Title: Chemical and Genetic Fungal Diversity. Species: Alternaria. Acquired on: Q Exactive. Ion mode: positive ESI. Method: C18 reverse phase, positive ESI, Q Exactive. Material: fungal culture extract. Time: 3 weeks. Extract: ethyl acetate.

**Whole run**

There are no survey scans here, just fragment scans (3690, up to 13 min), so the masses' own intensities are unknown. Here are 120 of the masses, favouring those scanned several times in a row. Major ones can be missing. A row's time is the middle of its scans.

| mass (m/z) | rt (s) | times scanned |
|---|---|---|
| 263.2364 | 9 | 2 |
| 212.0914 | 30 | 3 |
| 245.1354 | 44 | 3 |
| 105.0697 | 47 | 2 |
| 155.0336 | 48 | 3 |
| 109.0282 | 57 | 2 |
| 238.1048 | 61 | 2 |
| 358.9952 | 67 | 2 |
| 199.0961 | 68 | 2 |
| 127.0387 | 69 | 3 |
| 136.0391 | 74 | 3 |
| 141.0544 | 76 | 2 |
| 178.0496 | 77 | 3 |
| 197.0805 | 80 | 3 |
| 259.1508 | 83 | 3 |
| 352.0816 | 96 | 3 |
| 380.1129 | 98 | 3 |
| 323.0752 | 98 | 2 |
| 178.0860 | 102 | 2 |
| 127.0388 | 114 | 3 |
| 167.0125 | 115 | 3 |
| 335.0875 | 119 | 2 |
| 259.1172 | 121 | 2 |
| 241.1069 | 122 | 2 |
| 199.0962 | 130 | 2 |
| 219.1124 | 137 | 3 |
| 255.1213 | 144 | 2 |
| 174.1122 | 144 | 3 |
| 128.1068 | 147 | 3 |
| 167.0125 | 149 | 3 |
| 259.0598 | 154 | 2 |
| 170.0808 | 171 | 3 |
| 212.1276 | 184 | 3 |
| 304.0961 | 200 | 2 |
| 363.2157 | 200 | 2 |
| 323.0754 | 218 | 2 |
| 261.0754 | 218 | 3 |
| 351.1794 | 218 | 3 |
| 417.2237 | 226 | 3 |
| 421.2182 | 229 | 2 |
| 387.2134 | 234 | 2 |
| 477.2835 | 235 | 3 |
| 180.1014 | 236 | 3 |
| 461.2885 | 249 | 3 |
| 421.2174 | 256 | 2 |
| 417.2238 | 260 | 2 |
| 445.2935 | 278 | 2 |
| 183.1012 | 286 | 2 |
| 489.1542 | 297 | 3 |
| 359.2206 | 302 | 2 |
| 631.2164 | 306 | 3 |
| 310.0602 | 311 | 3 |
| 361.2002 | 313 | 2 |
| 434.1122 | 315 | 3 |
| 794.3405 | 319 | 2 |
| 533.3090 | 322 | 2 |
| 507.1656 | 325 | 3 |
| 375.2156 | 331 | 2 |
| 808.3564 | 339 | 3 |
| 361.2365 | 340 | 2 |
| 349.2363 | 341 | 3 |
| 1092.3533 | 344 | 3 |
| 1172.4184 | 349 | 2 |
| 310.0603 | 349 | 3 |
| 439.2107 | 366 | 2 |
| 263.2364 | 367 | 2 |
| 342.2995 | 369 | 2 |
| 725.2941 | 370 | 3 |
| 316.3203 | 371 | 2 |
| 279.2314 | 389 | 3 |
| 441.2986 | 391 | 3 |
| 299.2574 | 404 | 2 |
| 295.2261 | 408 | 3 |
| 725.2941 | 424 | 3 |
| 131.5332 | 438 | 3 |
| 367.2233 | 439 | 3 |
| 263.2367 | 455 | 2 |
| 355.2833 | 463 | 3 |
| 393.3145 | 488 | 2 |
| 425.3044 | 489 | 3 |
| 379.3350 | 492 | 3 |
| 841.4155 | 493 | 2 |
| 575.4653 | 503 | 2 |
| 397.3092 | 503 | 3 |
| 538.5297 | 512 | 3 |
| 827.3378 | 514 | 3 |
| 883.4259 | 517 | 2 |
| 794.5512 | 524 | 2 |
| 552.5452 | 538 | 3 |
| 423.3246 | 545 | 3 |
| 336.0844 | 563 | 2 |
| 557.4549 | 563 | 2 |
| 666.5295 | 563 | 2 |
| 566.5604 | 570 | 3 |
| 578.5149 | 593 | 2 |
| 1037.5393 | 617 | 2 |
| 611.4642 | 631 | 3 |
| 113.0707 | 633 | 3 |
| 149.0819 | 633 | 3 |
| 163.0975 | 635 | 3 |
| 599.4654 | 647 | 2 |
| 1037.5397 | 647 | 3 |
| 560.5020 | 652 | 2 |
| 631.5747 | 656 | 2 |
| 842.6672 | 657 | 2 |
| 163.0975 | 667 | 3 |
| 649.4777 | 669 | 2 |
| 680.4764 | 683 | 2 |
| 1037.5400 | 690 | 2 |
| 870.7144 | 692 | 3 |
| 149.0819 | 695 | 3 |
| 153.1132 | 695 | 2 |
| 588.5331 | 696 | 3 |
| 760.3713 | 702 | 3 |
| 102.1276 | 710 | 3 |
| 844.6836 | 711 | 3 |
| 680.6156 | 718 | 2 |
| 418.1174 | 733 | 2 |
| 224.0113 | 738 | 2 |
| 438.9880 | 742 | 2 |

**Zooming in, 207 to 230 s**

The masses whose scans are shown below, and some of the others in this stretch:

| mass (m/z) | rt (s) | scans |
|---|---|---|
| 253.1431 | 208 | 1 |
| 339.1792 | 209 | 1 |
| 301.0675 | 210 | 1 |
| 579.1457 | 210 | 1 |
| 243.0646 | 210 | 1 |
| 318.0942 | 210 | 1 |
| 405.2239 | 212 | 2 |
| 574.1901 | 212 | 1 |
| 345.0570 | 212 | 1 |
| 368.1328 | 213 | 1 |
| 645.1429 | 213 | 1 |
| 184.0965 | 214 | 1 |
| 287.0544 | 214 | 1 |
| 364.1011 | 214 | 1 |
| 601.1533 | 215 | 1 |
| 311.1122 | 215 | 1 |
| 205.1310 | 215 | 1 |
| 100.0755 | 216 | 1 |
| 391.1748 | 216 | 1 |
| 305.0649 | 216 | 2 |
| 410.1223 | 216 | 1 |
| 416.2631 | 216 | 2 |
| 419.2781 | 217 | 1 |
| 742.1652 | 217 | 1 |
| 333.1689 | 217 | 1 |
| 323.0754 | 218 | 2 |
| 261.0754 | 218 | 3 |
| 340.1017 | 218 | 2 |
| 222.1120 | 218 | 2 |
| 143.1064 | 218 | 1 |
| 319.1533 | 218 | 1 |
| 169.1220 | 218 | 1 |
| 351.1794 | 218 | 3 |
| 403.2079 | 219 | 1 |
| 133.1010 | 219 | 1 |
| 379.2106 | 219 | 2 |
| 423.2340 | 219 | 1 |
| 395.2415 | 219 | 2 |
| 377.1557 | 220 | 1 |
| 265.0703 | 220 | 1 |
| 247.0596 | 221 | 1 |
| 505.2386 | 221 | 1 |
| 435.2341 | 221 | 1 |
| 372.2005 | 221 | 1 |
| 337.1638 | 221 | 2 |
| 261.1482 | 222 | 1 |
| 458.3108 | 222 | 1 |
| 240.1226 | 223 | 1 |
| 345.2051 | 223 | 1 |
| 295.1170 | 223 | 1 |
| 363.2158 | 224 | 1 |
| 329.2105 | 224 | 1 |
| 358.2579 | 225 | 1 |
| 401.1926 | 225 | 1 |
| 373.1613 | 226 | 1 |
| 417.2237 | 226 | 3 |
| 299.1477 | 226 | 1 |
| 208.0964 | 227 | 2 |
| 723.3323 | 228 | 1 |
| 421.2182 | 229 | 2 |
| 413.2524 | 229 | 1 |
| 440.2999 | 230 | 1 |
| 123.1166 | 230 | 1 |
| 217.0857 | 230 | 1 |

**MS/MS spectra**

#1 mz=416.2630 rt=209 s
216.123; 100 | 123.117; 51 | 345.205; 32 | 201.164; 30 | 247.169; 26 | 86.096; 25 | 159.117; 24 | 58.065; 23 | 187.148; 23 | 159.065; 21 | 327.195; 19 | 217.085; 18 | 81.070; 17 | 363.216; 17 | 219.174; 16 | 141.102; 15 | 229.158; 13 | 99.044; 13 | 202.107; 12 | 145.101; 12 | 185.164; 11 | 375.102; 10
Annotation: Tentative composition C21H38NO7+.
Fragment ions: m/z 81.070 C6H9+; m/z 99.044 C5H7O2+; m/z 123.117 C9H15+; m/z 145.101 C11H13+; m/z 159.065 C7H11O4+; m/z 159.117 C12H15+; m/z 187.148 C14H19+; m/z 201.164 C15H21+; m/z 202.107 C9H16NO4+; m/z 216.123 C10H18NO4+; m/z 217.085 C13H13O3+; m/z 219.174 C15H23O+; m/z 327.195 C21H27O3+; m/z 345.205 C21H29O4+; m/z 363.216 C21H31O5+ (2 H2O + NH3 lost)

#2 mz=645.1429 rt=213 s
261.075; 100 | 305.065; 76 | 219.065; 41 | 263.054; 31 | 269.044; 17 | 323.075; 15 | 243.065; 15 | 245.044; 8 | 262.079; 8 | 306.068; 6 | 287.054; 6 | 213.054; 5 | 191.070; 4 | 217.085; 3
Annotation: Composition C30H29O16+; not identified further.
Fragment ions: m/z 213.054 C13H9O3+; m/z 219.065 C12H11O4+; m/z 243.065 C14H11O4+; m/z 245.044 C13H9O5+; m/z 261.075 C14H13O5+; m/z 263.054 C13H11O6+; m/z 269.044 C15H9O5+; m/z 287.054 C15H11O6+; m/z 305.065 C15H13O7+; m/z 323.075 C15H15O8+

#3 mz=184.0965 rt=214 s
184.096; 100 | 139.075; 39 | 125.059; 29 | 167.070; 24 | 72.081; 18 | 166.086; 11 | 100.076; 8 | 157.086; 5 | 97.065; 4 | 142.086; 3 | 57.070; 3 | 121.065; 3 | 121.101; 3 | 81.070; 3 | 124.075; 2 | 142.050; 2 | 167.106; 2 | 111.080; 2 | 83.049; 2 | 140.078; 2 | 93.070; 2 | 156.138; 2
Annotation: C9H14NO3+; most likely C9H13NO3 as [M+H]+. No structure assigned.
Fragment ions: m/z 57.070 C4H9+; m/z 72.081 C4H10N+; m/z 81.070 C6H9+; m/z 83.049 C5H7O+; m/z 93.070 C7H9+ (C2H5NO3 lost); m/z 97.065 C6H9O+ (C3H5NO2 lost); m/z 100.076 C5H10NO+ (C4H4O2 lost); m/z 111.080 C7H11O+ (C2H3NO2 lost); m/z 121.065 C8H9O+ (CH5NO2 lost); m/z 124.075 C7H10NO+ (C2H4O2 lost); m/z 125.059 C7H9O2+ (C2H5NO lost); m/z 139.075 C8H11O2+ (CH3NO lost); m/z 142.050 C6H8NO3+ (C3H6 lost); m/z 142.086 C7H12NO2+ (C2H2O lost); m/z 157.086 C8H13O3+ (HCN lost); m/z 166.086 C9H12NO2+ (H2O lost); m/z 167.070 C9H11O3+ (NH3 lost); m/z 184.096 C9H14NO3+ precursor
Ranked candidates for C9H13NO3 [M+H]+: 3-Aipta, CC(=O)C1=C(O)C(C(C)C)NC1=O (0.15); none of these (0.85)

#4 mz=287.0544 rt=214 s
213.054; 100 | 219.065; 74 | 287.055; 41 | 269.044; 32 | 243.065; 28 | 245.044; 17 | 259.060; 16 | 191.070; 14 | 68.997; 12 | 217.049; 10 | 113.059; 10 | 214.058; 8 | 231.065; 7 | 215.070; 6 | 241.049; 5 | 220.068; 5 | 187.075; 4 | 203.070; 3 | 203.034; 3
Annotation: Composition C15H11O6+; not identified further.
Fragment ions: m/z 68.997 C3HO2+; m/z 187.075 C12H11O2+ (C3O4 lost); m/z 213.054 C13H9O3+ (C2H2O3 lost); m/z 215.070 C13H11O3+ (C2O3 lost); m/z 217.049 C12H9O4+ (C3H2O2 lost); m/z 231.065 C13H11O4+ (C2O2 lost); m/z 241.049 C14H9O4+ (CH2O2 lost); m/z 243.065 C14H11O4+ (CO2 lost); m/z 245.044 C13H9O5+ (C2H2O lost); m/z 259.060 C14H11O5+ (CO lost); m/z 269.044 C15H9O5+ (H2O lost); m/z 287.055 C15H11O6+ precursor

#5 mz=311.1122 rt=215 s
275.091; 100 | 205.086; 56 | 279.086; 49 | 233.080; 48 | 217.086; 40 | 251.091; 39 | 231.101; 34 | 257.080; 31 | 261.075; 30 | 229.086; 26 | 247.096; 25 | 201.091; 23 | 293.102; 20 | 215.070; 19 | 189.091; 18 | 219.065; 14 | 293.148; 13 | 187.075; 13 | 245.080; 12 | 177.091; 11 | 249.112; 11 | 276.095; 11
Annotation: Composition C15H19O7+; not identified further.
Fragment ions: m/z 177.091 C11H13O2+; m/z 187.075 C12H11O2+; m/z 189.091 C12H13O2+; m/z 201.091 C13H13O2+; m/z 205.086 C12H13O3+; m/z 215.070 C13H11O3+; m/z 217.086 C13H13O3+ (C2H6O4 lost); m/z 219.065 C12H11O4+ (C3H8O3 lost); m/z 229.086 C14H13O3+; m/z 231.101 C14H15O3+ (CH4O4 lost); m/z 233.080 C13H13O4+ (C2H6O3 lost); m/z 245.080 C14H13O4+; m/z 247.096 C14H15O4+ (CH2O2 + H2O lost); m/z 249.112 C14H17O4+ (CH2O3 lost); m/z 251.091 C13H15O5+ (C2H4O2 lost); m/z 257.080 C15H13O4+ (3 H2O lost); m/z 261.075 C14H13O5+; m/z 275.091 C15H15O5+ (2 H2O lost); m/z 279.086 C14H15O6+ (CH4O lost); m/z 293.102 C15H17O6+ (H2O lost)

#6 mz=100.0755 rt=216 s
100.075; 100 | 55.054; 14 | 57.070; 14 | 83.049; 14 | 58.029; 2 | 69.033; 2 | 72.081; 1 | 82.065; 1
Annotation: Composition C5H10NO+; not identified further.
Fragment ions: m/z 55.054 C4H7+ (CH3NO lost); m/z 57.070 C4H9+ (HNCO lost); m/z 58.029 C2H4NO+ (C3H6 lost); m/z 69.033 C4H5O+ (CH5N lost); m/z 72.081 C4H10N+ (CO lost); m/z 82.065 C5H8N+ (H2O lost); m/z 83.049 C5H7O+ (NH3 lost); m/z 100.075 C5H10NO+ precursor

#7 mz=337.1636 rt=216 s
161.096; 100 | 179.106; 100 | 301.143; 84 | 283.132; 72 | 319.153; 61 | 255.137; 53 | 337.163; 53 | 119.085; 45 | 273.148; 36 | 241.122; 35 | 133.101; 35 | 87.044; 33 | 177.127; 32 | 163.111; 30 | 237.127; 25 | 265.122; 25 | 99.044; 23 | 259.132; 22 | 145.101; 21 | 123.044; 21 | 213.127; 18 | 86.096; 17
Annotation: Formula only (level 4): C18H24O6, [M+H]+.
Fragment ions: m/z 87.044 C4H7O2+; m/z 99.044 C5H7O2+; m/z 119.085 C9H11+; m/z 123.044 C7H7O2+; m/z 133.101 C10H13+; m/z 145.101 C11H13+; m/z 161.096 C11H13O+; m/z 163.111 C11H15O+; m/z 177.127 C12H17O+; m/z 179.106 C11H15O2+; m/z 213.127 C15H17O+; m/z 237.127 C17H17O+; m/z 241.122 C16H17O2+; m/z 255.137 C17H19O2+; m/z 259.132 C16H19O3+ (C2H6O3 lost); m/z 265.122 C18H17O2+; m/z 273.148 C17H21O3+ (CH2O2 + H2O lost); m/z 283.132 C18H19O3+ (3 H2O lost); m/z 301.143 C18H21O4+ (2 H2O lost); m/z 319.153 C18H23O5+ (H2O lost); m/z 337.163 C18H25O6+ precursor

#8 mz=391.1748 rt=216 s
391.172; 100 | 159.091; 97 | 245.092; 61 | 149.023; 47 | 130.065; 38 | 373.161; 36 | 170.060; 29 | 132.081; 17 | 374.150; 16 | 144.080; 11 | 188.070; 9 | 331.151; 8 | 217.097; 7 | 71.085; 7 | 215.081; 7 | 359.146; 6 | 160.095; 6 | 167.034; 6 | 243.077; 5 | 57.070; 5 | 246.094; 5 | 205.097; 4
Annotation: Putatively H-trp-trp-oh (C22H22N4O3, [M+H]+): NC(Cc1c[nH]c2ccccc12)C(=O)NC(Cc1c[nH]c2ccccc12)C(=O)O. Class: Organic acids and derivatives / Carboxylic acids and derivatives.
Fragment ions: m/z 57.070 C4H9+; m/z 71.085 C5H11+; m/z 130.065 C9H8N+ indolylmethyl (quinolinium); m/z 132.081 C9H10N+; m/z 144.080 C10H10N+; m/z 149.023 C8H5O3+; m/z 159.091 C10H11N2+ tryptophan immonium; m/z 170.060 C11H8NO+; m/z 188.070 C11H10NO2+; m/z 205.097 C11H13N2O2+; m/z 215.081 C12H11N2O2+; m/z 217.097 C12H13N2O2+; m/z 243.077 C13H11N2O3+; m/z 245.092 C13H13N2O3+; m/z 374.150 C22H20N3O3+ (NH3 lost); m/z 391.172 C22H23N4O3+ precursor

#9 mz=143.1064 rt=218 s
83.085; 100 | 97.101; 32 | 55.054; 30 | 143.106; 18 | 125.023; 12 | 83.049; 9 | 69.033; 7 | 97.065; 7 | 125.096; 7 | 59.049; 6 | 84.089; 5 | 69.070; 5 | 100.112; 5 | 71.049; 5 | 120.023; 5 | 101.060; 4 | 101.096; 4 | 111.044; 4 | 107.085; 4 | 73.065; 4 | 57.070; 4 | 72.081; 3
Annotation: Composition C8H15O2+; not identified further.
Fragment ions: m/z 55.054 C4H7+ (C4H8O2 lost); m/z 59.049 C3H7O+ (C5H8O lost); m/z 69.033 C4H5O+ (C4H10O lost); m/z 69.070 C5H9+ (C3H6O2 lost); m/z 71.049 C4H7O+ (C4H8O lost); m/z 83.049 C5H7O+ (C3H8O lost); m/z 83.085 C6H11+ (C2H4O2 lost); m/z 97.065 C6H9O+ (C2H6O lost); m/z 97.101 C7H13+ (CH2O2 lost); m/z 101.060 C5H9O2+ (C3H6 lost); m/z 101.096 C6H13O+ (C2H2O lost); m/z 125.096 C8H13O+ (H2O lost); m/z 143.106 C8H15O2+ precursor

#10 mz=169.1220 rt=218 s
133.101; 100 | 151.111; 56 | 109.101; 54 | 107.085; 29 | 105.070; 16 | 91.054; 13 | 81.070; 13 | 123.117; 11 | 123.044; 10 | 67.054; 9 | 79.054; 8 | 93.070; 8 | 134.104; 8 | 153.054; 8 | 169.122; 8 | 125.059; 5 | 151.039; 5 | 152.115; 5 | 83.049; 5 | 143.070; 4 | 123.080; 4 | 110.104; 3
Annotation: Composition C10H17O2+; not identified further. Class: Lactones.
Fragment ions: m/z 67.054 C5H7+; m/z 79.054 C6H7+ (C4H10O2 lost); m/z 81.070 C6H9+ (C4H8O2 lost); m/z 83.049 C5H7O+ (C5H10O lost); m/z 91.054 C7H7+; m/z 93.070 C7H9+ (C3H8O2 lost); m/z 105.070 C8H9+; m/z 107.085 C8H11+ (C2H6O2 lost); m/z 109.101 C8H13+ (C2H4O2 lost); m/z 123.117 C9H15+ (CH2O2 lost); m/z 125.059 C7H9O2+ (C3H8 lost); m/z 133.101 C10H13+ (2 H2O lost); m/z 151.111 C10H15O+ (H2O lost); m/z 169.122 C10H17O2+ precursor

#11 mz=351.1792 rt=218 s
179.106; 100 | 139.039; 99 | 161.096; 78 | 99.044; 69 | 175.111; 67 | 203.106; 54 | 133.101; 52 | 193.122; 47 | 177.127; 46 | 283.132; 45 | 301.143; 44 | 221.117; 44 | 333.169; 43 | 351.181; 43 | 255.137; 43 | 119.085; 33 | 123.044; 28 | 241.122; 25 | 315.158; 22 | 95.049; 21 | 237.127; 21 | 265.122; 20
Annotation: Composition C19H27O6+; not identified further.
Fragment ions: m/z 95.049 C6H7O+; m/z 99.044 C5H7O2+; m/z 119.085 C9H11+; m/z 123.044 C7H7O2+; m/z 133.101 C10H13+; m/z 139.039 C7H7O3+; m/z 161.096 C11H13O+; m/z 175.111 C12H15O+; m/z 177.127 C12H17O+; m/z 179.106 C11H15O2+; m/z 193.122 C12H17O2+; m/z 203.106 C13H15O2+; m/z 221.117 C13H17O3+; m/z 237.127 C17H17O+; m/z 241.122 C16H17O2+; m/z 255.137 C17H19O2+; m/z 265.122 C18H17O2+; m/z 283.132 C18H19O3+; m/z 301.143 C18H21O4+; m/z 315.158 C19H23O4+ (2 H2O lost); m/z 333.169 C19H25O5+ (H2O lost); m/z 351.181 C19H27O6+ precursor

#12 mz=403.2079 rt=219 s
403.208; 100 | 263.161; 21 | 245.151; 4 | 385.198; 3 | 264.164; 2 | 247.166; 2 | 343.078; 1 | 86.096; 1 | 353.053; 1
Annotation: C21H32NaO6+; most likely C21H32O6 as [M+Na]+. No structure assigned.
Fragment ions: m/z 245.151 C14H22NaO2+; m/z 247.166 C14H24NaO2+; m/z 263.161 C14H24NaO3+; m/z 385.198 C21H30NaO5+ (H2O lost); m/z 403.208 C21H32NaO6+ precursor

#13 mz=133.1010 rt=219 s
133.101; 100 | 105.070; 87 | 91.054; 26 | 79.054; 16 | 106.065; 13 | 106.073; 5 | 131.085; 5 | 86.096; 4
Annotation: Composition C10H13+; not identified further.
Fragment ions: m/z 79.054 C6H7+ (C4H6 lost); m/z 91.054 C7H7+ (C3H6 lost); m/z 105.070 C8H9+ (C2H4 lost); m/z 133.101 C10H13+ precursor

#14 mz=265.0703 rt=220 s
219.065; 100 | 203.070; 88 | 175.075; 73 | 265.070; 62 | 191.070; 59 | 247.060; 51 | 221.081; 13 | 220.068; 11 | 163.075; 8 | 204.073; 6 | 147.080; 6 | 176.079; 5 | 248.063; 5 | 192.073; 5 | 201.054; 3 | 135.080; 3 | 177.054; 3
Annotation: C13H13O6+; most likely C13H12O6 as [M+H]+. No structure assigned.
Fragment ions: m/z 147.080 C10H11O+; m/z 163.075 C10H11O2+; m/z 175.075 C11H11O2+ (C2H2O4 lost); m/z 191.070 C11H11O3+ (C2H2O3 lost); m/z 203.070 C12H11O3+ (CH2O3 lost); m/z 219.065 C12H11O4+ (CH2O2 lost); m/z 221.081 C12H13O4+ (CO2 lost); m/z 247.060 C13H11O5+ (H2O lost); m/z 265.070 C13H13O6+ precursor
Ranked candidates for C13H12O6 [M+H]+: COc1cc(O)c2c(c1)C1OC(=O)CC1(C)OC2=O (0.26); none of these (0.74)

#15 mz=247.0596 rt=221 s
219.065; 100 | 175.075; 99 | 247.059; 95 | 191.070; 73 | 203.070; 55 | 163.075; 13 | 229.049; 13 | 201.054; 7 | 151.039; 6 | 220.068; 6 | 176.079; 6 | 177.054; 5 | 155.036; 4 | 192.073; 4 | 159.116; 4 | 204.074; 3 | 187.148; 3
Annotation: Elutes with scan 14, and the two masses fit one molecule, C13H12O6, as [M+H]+ there and [M+H-H2O]+ here. The ion is then C13H11O5+.
Fragment ions: m/z 151.039 C8H7O3+ (C5H4O2 lost); m/z 163.075 C10H11O2+ (C3O3 lost); m/z 175.075 C11H11O2+ (C2O3 lost); m/z 177.054 C10H9O3+ (C3H2O2 lost); m/z 191.070 C11H11O3+ (C2O2 lost); m/z 201.054 C12H9O3+ (CH2O2 lost); m/z 203.070 C12H11O3+ (CO2 lost); m/z 219.065 C12H11O4+ (CO lost); m/z 229.049 C13H9O4+ (H2O lost); m/z 247.059 C13H11O5+ precursor

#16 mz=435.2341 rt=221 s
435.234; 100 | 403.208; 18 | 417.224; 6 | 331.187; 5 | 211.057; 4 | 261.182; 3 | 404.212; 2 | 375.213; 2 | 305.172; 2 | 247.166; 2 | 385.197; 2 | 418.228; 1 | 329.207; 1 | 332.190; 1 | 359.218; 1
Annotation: C22H36NaO7+; most likely C22H36O7 as [M+Na]+. No structure assigned.
Fragment ions: m/z 211.057 C8H12NaO5+; m/z 247.166 C14H24NaO2+; m/z 261.182 C15H26NaO2+; m/z 305.172 C16H26NaO4+; m/z 329.207 C19H30NaO3+; m/z 331.187 C18H28NaO4+; m/z 375.213 C20H32NaO5+ (C2H4O2 lost); m/z 403.208 C21H32NaO6+ (CH4O lost); m/z 417.224 C22H34NaO6+ (H2O lost); m/z 435.234 C22H36NaO7+ precursor

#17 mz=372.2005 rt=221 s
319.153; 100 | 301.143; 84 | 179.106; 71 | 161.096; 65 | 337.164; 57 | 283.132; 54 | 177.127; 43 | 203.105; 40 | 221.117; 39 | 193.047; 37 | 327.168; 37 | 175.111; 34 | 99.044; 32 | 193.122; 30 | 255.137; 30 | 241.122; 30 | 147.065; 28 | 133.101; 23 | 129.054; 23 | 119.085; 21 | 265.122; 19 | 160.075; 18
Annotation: Composition C18H30NO7+; not identified further.
Fragment ions: m/z 99.044 C5H7O2+; m/z 119.085 C9H11+; m/z 129.054 C6H9O3+; m/z 133.101 C10H13+; m/z 147.065 C6H11O4+; m/z 160.075 C10H10NO+; m/z 161.096 C11H13O+; m/z 175.111 C12H15O+; m/z 177.127 C12H17O+; m/z 179.106 C11H15O2+; m/z 193.122 C12H17O2+; m/z 203.105 C13H15O2+; m/z 221.117 C13H17O3+; m/z 241.122 C16H17O2+; m/z 255.137 C17H19O2+; m/z 283.132 C18H19O3+; m/z 301.143 C18H21O4+; m/z 319.153 C18H23O5+ (2 H2O + NH3 lost); m/z 327.168 C16H25NO6+•; m/z 337.164 C18H25O6+ (H2O + NH3 lost)

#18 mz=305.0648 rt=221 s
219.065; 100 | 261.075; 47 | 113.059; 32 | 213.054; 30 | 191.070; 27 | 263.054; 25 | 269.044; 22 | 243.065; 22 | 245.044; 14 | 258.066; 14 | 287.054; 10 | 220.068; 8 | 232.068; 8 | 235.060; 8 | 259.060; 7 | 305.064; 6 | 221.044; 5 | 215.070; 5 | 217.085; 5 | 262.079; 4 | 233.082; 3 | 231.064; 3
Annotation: Composition C15H13O7+; not identified further.
Fragment ions: m/z 191.070 C11H11O3+; m/z 213.054 C13H9O3+ (C2H4O4 lost); m/z 215.070 C13H11O3+ (C2H2O4 lost); m/z 217.085 C13H13O3+ (C2O4 lost); m/z 219.065 C12H11O4+ (C3H2O3 lost); m/z 221.044 C11H9O5+ (C4H4O2 lost); m/z 235.060 C12H11O5+ (C3H2O2 lost); m/z 243.065 C14H11O4+ (CH2O3 lost); m/z 245.044 C13H9O5+ (C2H4O2 lost); m/z 259.060 C14H11O5+ (CH2O2 lost); m/z 261.075 C14H13O5+ (CO2 lost); m/z 263.054 C13H11O6+ (C2H2O lost); m/z 269.044 C15H9O5+ (2 H2O lost); m/z 287.054 C15H11O6+ (H2O lost); m/z 305.064 C15H13O7+ precursor

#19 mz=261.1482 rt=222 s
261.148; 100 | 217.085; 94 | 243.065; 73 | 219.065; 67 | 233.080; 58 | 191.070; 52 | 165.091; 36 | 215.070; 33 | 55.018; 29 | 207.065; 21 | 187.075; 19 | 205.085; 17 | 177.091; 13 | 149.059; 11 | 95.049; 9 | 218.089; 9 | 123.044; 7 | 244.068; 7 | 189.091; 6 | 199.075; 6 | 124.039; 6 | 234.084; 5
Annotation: Composition C16H21O3+; not identified further.
Fragment ions: m/z 55.018 C3H3O+; m/z 95.049 C6H7O+; m/z 123.044 C7H7O2+; m/z 149.059 C9H9O2+; m/z 165.091 C10H13O2+ (C6H8O lost); m/z 177.091 C11H13O2+ (C5H8O lost); m/z 187.075 C12H11O2+ (C4H10O lost); m/z 189.091 C12H13O2+ (C4H8O lost); m/z 191.070 C11H11O3+ (C5H10 lost); m/z 199.075 C13H11O2+; m/z 205.085 C12H13O3+ (C4H8 lost); m/z 217.085 C13H13O3+ (C3H8 lost); m/z 261.148 C16H21O3+ precursor

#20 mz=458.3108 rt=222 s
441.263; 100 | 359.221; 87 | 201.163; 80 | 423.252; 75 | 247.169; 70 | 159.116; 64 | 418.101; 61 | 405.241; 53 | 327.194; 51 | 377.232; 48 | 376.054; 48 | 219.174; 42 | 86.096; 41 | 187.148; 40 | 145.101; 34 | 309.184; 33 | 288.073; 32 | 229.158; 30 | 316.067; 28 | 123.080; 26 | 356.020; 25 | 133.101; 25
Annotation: Composition C24H44NO7+; not identified further.
Fragment ions: m/z 123.080 C8H11O+; m/z 133.101 C10H13+; m/z 145.101 C11H13+; m/z 159.116 C12H15+; m/z 187.148 C14H19+; m/z 201.163 C15H21+; m/z 219.174 C15H23O+; m/z 229.158 C16H21O+; m/z 247.169 C16H23O2+; m/z 327.194 C21H27O3+; m/z 359.221 C22H31O4+; m/z 377.232 C22H33O5+

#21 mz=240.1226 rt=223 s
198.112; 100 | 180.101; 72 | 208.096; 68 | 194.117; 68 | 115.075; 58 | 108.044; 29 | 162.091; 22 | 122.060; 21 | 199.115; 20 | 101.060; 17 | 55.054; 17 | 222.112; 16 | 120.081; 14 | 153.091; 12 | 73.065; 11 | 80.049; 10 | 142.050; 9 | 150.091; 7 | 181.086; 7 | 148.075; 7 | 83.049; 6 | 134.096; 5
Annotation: C12H18NO4+; most likely C12H17NO4 as [M+H]+. No structure assigned.
Fragment ions: m/z 55.054 C4H7+; m/z 73.065 C4H9O+; m/z 80.049 C5H6N+; m/z 83.049 C5H7O+; m/z 101.060 C5H9O2+; m/z 108.044 C6H6NO+; m/z 115.075 C6H11O2+; m/z 120.081 C8H10N+; m/z 122.060 C7H8NO+; m/z 134.096 C9H12N+; m/z 142.050 C6H8NO3+ (C6H10O lost); m/z 148.075 C9H10NO+ (C3H8O3 lost); m/z 150.091 C9H12NO+ (C3H6O3 lost); m/z 153.091 C9H13O2+ (C3H5NO2 lost); m/z 162.091 C10H12NO+ (C2H6O3 lost); m/z 180.101 C10H14NO2+ (C2H4O2 lost); m/z 181.086 C10H13O3+ (C2H5NO lost); m/z 194.117 C11H16NO2+ (CH2O2 lost); m/z 198.112 C10H16NO3+ (C2H2O lost); m/z 208.096 C11H14NO3+ (CH4O lost); m/z 222.112 C12H16NO3+ (H2O lost)

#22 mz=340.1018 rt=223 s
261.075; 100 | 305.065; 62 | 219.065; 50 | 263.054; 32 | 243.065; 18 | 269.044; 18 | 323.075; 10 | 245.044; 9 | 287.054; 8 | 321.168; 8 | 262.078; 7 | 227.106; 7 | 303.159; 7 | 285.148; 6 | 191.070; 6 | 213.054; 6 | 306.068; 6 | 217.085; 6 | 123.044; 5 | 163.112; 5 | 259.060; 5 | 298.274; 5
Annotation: Composition C15H18NO8+; not identified further.
Fragment ions: m/z 123.044 C7H7O2+; m/z 163.112 C11H15O+; m/z 191.070 C11H11O3+; m/z 213.054 C13H9O3+; m/z 217.085 C13H13O3+; m/z 219.065 C12H11O4+; m/z 243.065 C14H11O4+; m/z 245.044 C13H9O5+; m/z 259.060 C14H11O5+; m/z 261.075 C14H13O5+ (CH5NO3 lost); m/z 263.054 C13H11O6+ (C2H7NO2 lost); m/z 269.044 C15H9O5+; m/z 287.054 C15H11O6+ (2 H2O + NH3 lost); m/z 305.065 C15H13O7+ (H2O + NH3 lost); m/z 323.075 C15H15O8+ (NH3 lost)

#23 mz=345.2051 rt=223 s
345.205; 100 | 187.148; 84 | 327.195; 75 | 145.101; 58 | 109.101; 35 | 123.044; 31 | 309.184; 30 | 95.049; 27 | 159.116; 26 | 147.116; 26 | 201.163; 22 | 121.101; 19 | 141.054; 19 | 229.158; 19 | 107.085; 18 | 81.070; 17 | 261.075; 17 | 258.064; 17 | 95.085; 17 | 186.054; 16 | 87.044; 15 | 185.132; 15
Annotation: Composition C21H29O4+; not identified further.
Fragment ions: m/z 81.070 C6H9+; m/z 87.044 C4H7O2+; m/z 95.049 C6H7O+; m/z 95.085 C7H11+; m/z 107.085 C8H11+; m/z 109.101 C8H13+; m/z 123.044 C7H7O2+; m/z 141.054 C7H9O3+; m/z 145.101 C11H13+; m/z 147.116 C11H15+; m/z 159.116 C12H15+; m/z 185.132 C14H17+; m/z 187.148 C14H19+; m/z 201.163 C15H21+; m/z 229.158 C16H21O+; m/z 309.184 C21H25O2+ (2 H2O lost); m/z 327.195 C21H27O3+ (H2O lost); m/z 345.205 C21H29O4+ precursor

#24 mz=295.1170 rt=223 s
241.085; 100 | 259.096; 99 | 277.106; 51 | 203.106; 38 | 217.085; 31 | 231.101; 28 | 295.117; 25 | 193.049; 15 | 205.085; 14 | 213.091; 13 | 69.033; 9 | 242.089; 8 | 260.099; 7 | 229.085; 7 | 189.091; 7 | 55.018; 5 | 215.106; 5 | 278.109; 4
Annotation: Composition C15H19O6+; not identified further.
Fragment ions: m/z 55.018 C3H3O+; m/z 69.033 C4H5O+; m/z 189.091 C12H13O2+; m/z 193.049 C10H9O4+; m/z 203.106 C13H15O2+ (C2H4O4 lost); m/z 205.085 C12H13O3+ (C3H6O3 lost); m/z 213.091 C14H13O2+; m/z 215.106 C14H15O2+ (CH4O4 lost); m/z 217.085 C13H13O3+ (C2H6O3 lost); m/z 229.085 C14H13O3+; m/z 231.101 C14H15O3+ (CH2O2 + H2O lost); m/z 241.085 C15H13O3+ (3 H2O lost); m/z 259.096 C15H15O4+ (2 H2O lost); m/z 277.106 C15H17O5+ (H2O lost); m/z 295.117 C15H19O6+ precursor

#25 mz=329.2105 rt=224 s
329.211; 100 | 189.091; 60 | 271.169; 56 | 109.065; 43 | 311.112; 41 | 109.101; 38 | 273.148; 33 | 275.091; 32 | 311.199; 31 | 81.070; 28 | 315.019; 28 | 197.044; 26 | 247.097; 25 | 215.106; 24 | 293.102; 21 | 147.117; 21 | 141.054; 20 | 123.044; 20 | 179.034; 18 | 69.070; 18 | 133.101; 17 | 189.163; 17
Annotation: Composition C21H29O3+; not identified further.
Fragment ions: m/z 69.070 C5H9+; m/z 81.070 C6H9+; m/z 109.065 C7H9O+; m/z 109.101 C8H13+; m/z 123.044 C7H7O2+; m/z 133.101 C10H13+; m/z 141.054 C7H9O3+; m/z 147.117 C11H15+; m/z 189.091 C12H13O2+; m/z 189.163 C14H21+; m/z 215.106 C14H15O2+; m/z 271.169 C18H23O2+ (C3H6O lost); m/z 273.148 C17H21O3+ (C4H8 lost); m/z 311.199 C21H27O2+ (H2O lost); m/z 329.211 C21H29O3+ precursor

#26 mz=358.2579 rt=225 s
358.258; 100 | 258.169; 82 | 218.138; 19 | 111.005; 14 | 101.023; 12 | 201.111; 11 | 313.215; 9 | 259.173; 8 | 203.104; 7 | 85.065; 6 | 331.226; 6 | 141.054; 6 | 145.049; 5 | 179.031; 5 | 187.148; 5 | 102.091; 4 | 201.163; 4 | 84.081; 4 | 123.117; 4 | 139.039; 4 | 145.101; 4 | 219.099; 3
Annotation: C19H36NO5+; most likely C19H35NO5 as [M+H]+. No structure assigned.
Fragment ions: m/z 84.081 C5H10N+; m/z 85.065 C5H9O+; m/z 101.023 C4H5O3+; m/z 102.091 C5H12NO+; m/z 123.117 C9H15+; m/z 139.039 C7H7O3+; m/z 141.054 C7H9O3+; m/z 145.049 C6H9O4+; m/z 145.101 C11H13+; m/z 187.148 C14H19+; m/z 201.111 C10H17O4+; m/z 218.138 C10H20NO4+; m/z 258.169 C13H24NO4+; m/z 358.258 C19H36NO5+ precursor
Ranked candidates for C19H35NO5 [M+H]+: CCCCOC(=O)CCC(=O)OCCN1C(C)(C)CC(O)CC1(C)C (in silico) (0.20); CC(C)COC(=O)CCC(=O)OCCN1C(C)(C)CC(O)CC1(C)C (in silico) (0.03); none of these (0.77)

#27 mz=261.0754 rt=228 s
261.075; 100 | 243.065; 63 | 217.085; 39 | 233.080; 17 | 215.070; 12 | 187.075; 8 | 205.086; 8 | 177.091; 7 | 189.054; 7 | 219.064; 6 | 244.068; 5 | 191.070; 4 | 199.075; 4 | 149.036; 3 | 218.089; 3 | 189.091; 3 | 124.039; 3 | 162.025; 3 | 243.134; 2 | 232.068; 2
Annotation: Composition C14H13O5+; not identified further.
Fragment ions: m/z 177.091 C11H13O2+ (C3O3 lost); m/z 187.075 C12H11O2+ (C2H2O3 lost); m/z 189.054 C11H9O3+ (C3H4O2 lost); m/z 189.091 C12H13O2+ (C2O3 lost); m/z 191.070 C11H11O3+ (C3H2O2 lost); m/z 199.075 C13H11O2+ (CH2O3 lost); m/z 205.086 C12H13O3+ (C2O2 lost); m/z 215.070 C13H11O3+ (CH2O2 lost); m/z 217.085 C13H13O3+ (CO2 lost); m/z 219.064 C12H11O4+ (C2H2O lost); m/z 233.080 C13H13O4+ (CO lost); m/z 243.065 C14H11O4+ (H2O lost); m/z 261.075 C14H13O5+ precursor

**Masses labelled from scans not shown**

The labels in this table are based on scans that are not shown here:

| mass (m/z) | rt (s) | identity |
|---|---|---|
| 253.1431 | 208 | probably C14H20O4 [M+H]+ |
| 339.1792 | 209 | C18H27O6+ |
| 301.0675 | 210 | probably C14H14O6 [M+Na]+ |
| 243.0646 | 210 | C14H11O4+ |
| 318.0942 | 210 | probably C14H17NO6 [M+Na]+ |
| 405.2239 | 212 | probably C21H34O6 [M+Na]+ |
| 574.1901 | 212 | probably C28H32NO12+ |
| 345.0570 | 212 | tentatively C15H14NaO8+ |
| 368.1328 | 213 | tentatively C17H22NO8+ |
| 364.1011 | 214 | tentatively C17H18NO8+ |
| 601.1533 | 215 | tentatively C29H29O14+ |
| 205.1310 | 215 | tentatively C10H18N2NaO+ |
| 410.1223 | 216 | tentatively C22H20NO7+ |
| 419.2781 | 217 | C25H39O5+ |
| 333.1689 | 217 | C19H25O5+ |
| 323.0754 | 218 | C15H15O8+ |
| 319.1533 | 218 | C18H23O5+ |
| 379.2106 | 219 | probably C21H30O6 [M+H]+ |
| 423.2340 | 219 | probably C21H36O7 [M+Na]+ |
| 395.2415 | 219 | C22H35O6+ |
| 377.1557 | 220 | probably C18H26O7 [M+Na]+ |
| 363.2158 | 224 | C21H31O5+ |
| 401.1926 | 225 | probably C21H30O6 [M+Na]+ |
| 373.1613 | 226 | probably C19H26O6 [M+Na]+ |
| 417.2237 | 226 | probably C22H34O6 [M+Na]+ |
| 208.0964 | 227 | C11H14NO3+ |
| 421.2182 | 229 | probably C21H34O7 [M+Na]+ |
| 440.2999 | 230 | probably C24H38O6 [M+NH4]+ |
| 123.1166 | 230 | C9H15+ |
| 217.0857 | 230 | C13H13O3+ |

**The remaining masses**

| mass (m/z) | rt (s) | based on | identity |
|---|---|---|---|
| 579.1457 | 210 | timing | probably [2M+Na]+ of the molecule that gives 301.0675 (C14H14O6) |
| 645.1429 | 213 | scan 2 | C30H29O16+ |
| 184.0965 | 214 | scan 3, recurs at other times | probably C9H13NO3 [M+H]+ (perhaps background, or a peak's tail) |
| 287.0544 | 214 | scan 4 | C15H11O6+ |
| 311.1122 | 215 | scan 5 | C15H19O7+ |
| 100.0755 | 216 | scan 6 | C5H10NO+ |
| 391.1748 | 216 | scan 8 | putatively H-trp-trp-oh, C22H22N4O3 [M+H]+ |
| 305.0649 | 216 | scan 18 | C15H13O7+ |
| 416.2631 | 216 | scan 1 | tentatively C21H38NO7+ |
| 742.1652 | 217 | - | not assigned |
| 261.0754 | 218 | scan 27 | C14H13O5+ |
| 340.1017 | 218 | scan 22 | C15H18NO8+ |
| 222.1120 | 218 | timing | probably [M+H-H2O]+ of the molecule that gives 240.1226 (C12H17NO4) |
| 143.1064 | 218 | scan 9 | C8H15O2+ |
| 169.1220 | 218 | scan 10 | C10H17O2+ |
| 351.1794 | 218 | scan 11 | C19H27O6+ |
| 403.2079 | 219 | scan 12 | probably C21H32O6 [M+Na]+ |
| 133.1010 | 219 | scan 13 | C10H13+ |
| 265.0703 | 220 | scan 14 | probably C13H12O6 [M+H]+ |
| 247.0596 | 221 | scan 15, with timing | probably [M+H-H2O]+ of the molecule that gives 265.0703 (C13H12O6) |
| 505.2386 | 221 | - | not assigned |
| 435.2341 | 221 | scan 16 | probably C22H36O7 [M+Na]+ |
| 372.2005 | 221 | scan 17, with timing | probably [M+NH4]+ of the molecule that gives 377.1557 (C18H26O7) |
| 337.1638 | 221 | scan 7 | probably C18H24O6 [M+H]+ |
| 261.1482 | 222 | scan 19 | C16H21O3+ |
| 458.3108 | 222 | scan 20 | C24H44NO7+ |
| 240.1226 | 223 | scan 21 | probably C12H17NO4 [M+H]+ |
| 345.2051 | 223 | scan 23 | C21H29O4+ |
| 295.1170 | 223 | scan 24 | C15H19O6+ |
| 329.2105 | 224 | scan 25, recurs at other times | C21H29O3+ (perhaps background, or a peak's tail) |
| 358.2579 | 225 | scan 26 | probably C19H35NO5 [M+H]+ |
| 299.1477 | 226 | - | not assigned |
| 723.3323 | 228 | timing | probably [2M+Na]+ of the molecule that gives 373.1613 (C19H26O6) |
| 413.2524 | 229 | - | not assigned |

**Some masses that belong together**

- At 210 s, 2 masses probably come from one molecule, C14H14O6: 301.0675 [M+Na]+ and 579.1457 [2M+Na]+.
- At 220 s, 2 masses probably come from one molecule, C18H26O7: 377.1557 [M+Na]+ and 372.2005 [M+NH4]+.
- At 220 s, 2 masses probably come from one molecule, C13H12O6: 265.0703 [M+H]+ and 247.0596 [M+H-H2O]+.
- At 223 s, 2 masses probably come from one molecule, C12H17NO4: 240.1226 [M+H]+ and 222.1120 [M+H-H2O]+.
- At 226 s, 2 masses probably come from one molecule, C19H26O6: 373.1613 [M+Na]+ and 723.3323 [2M+Na]+.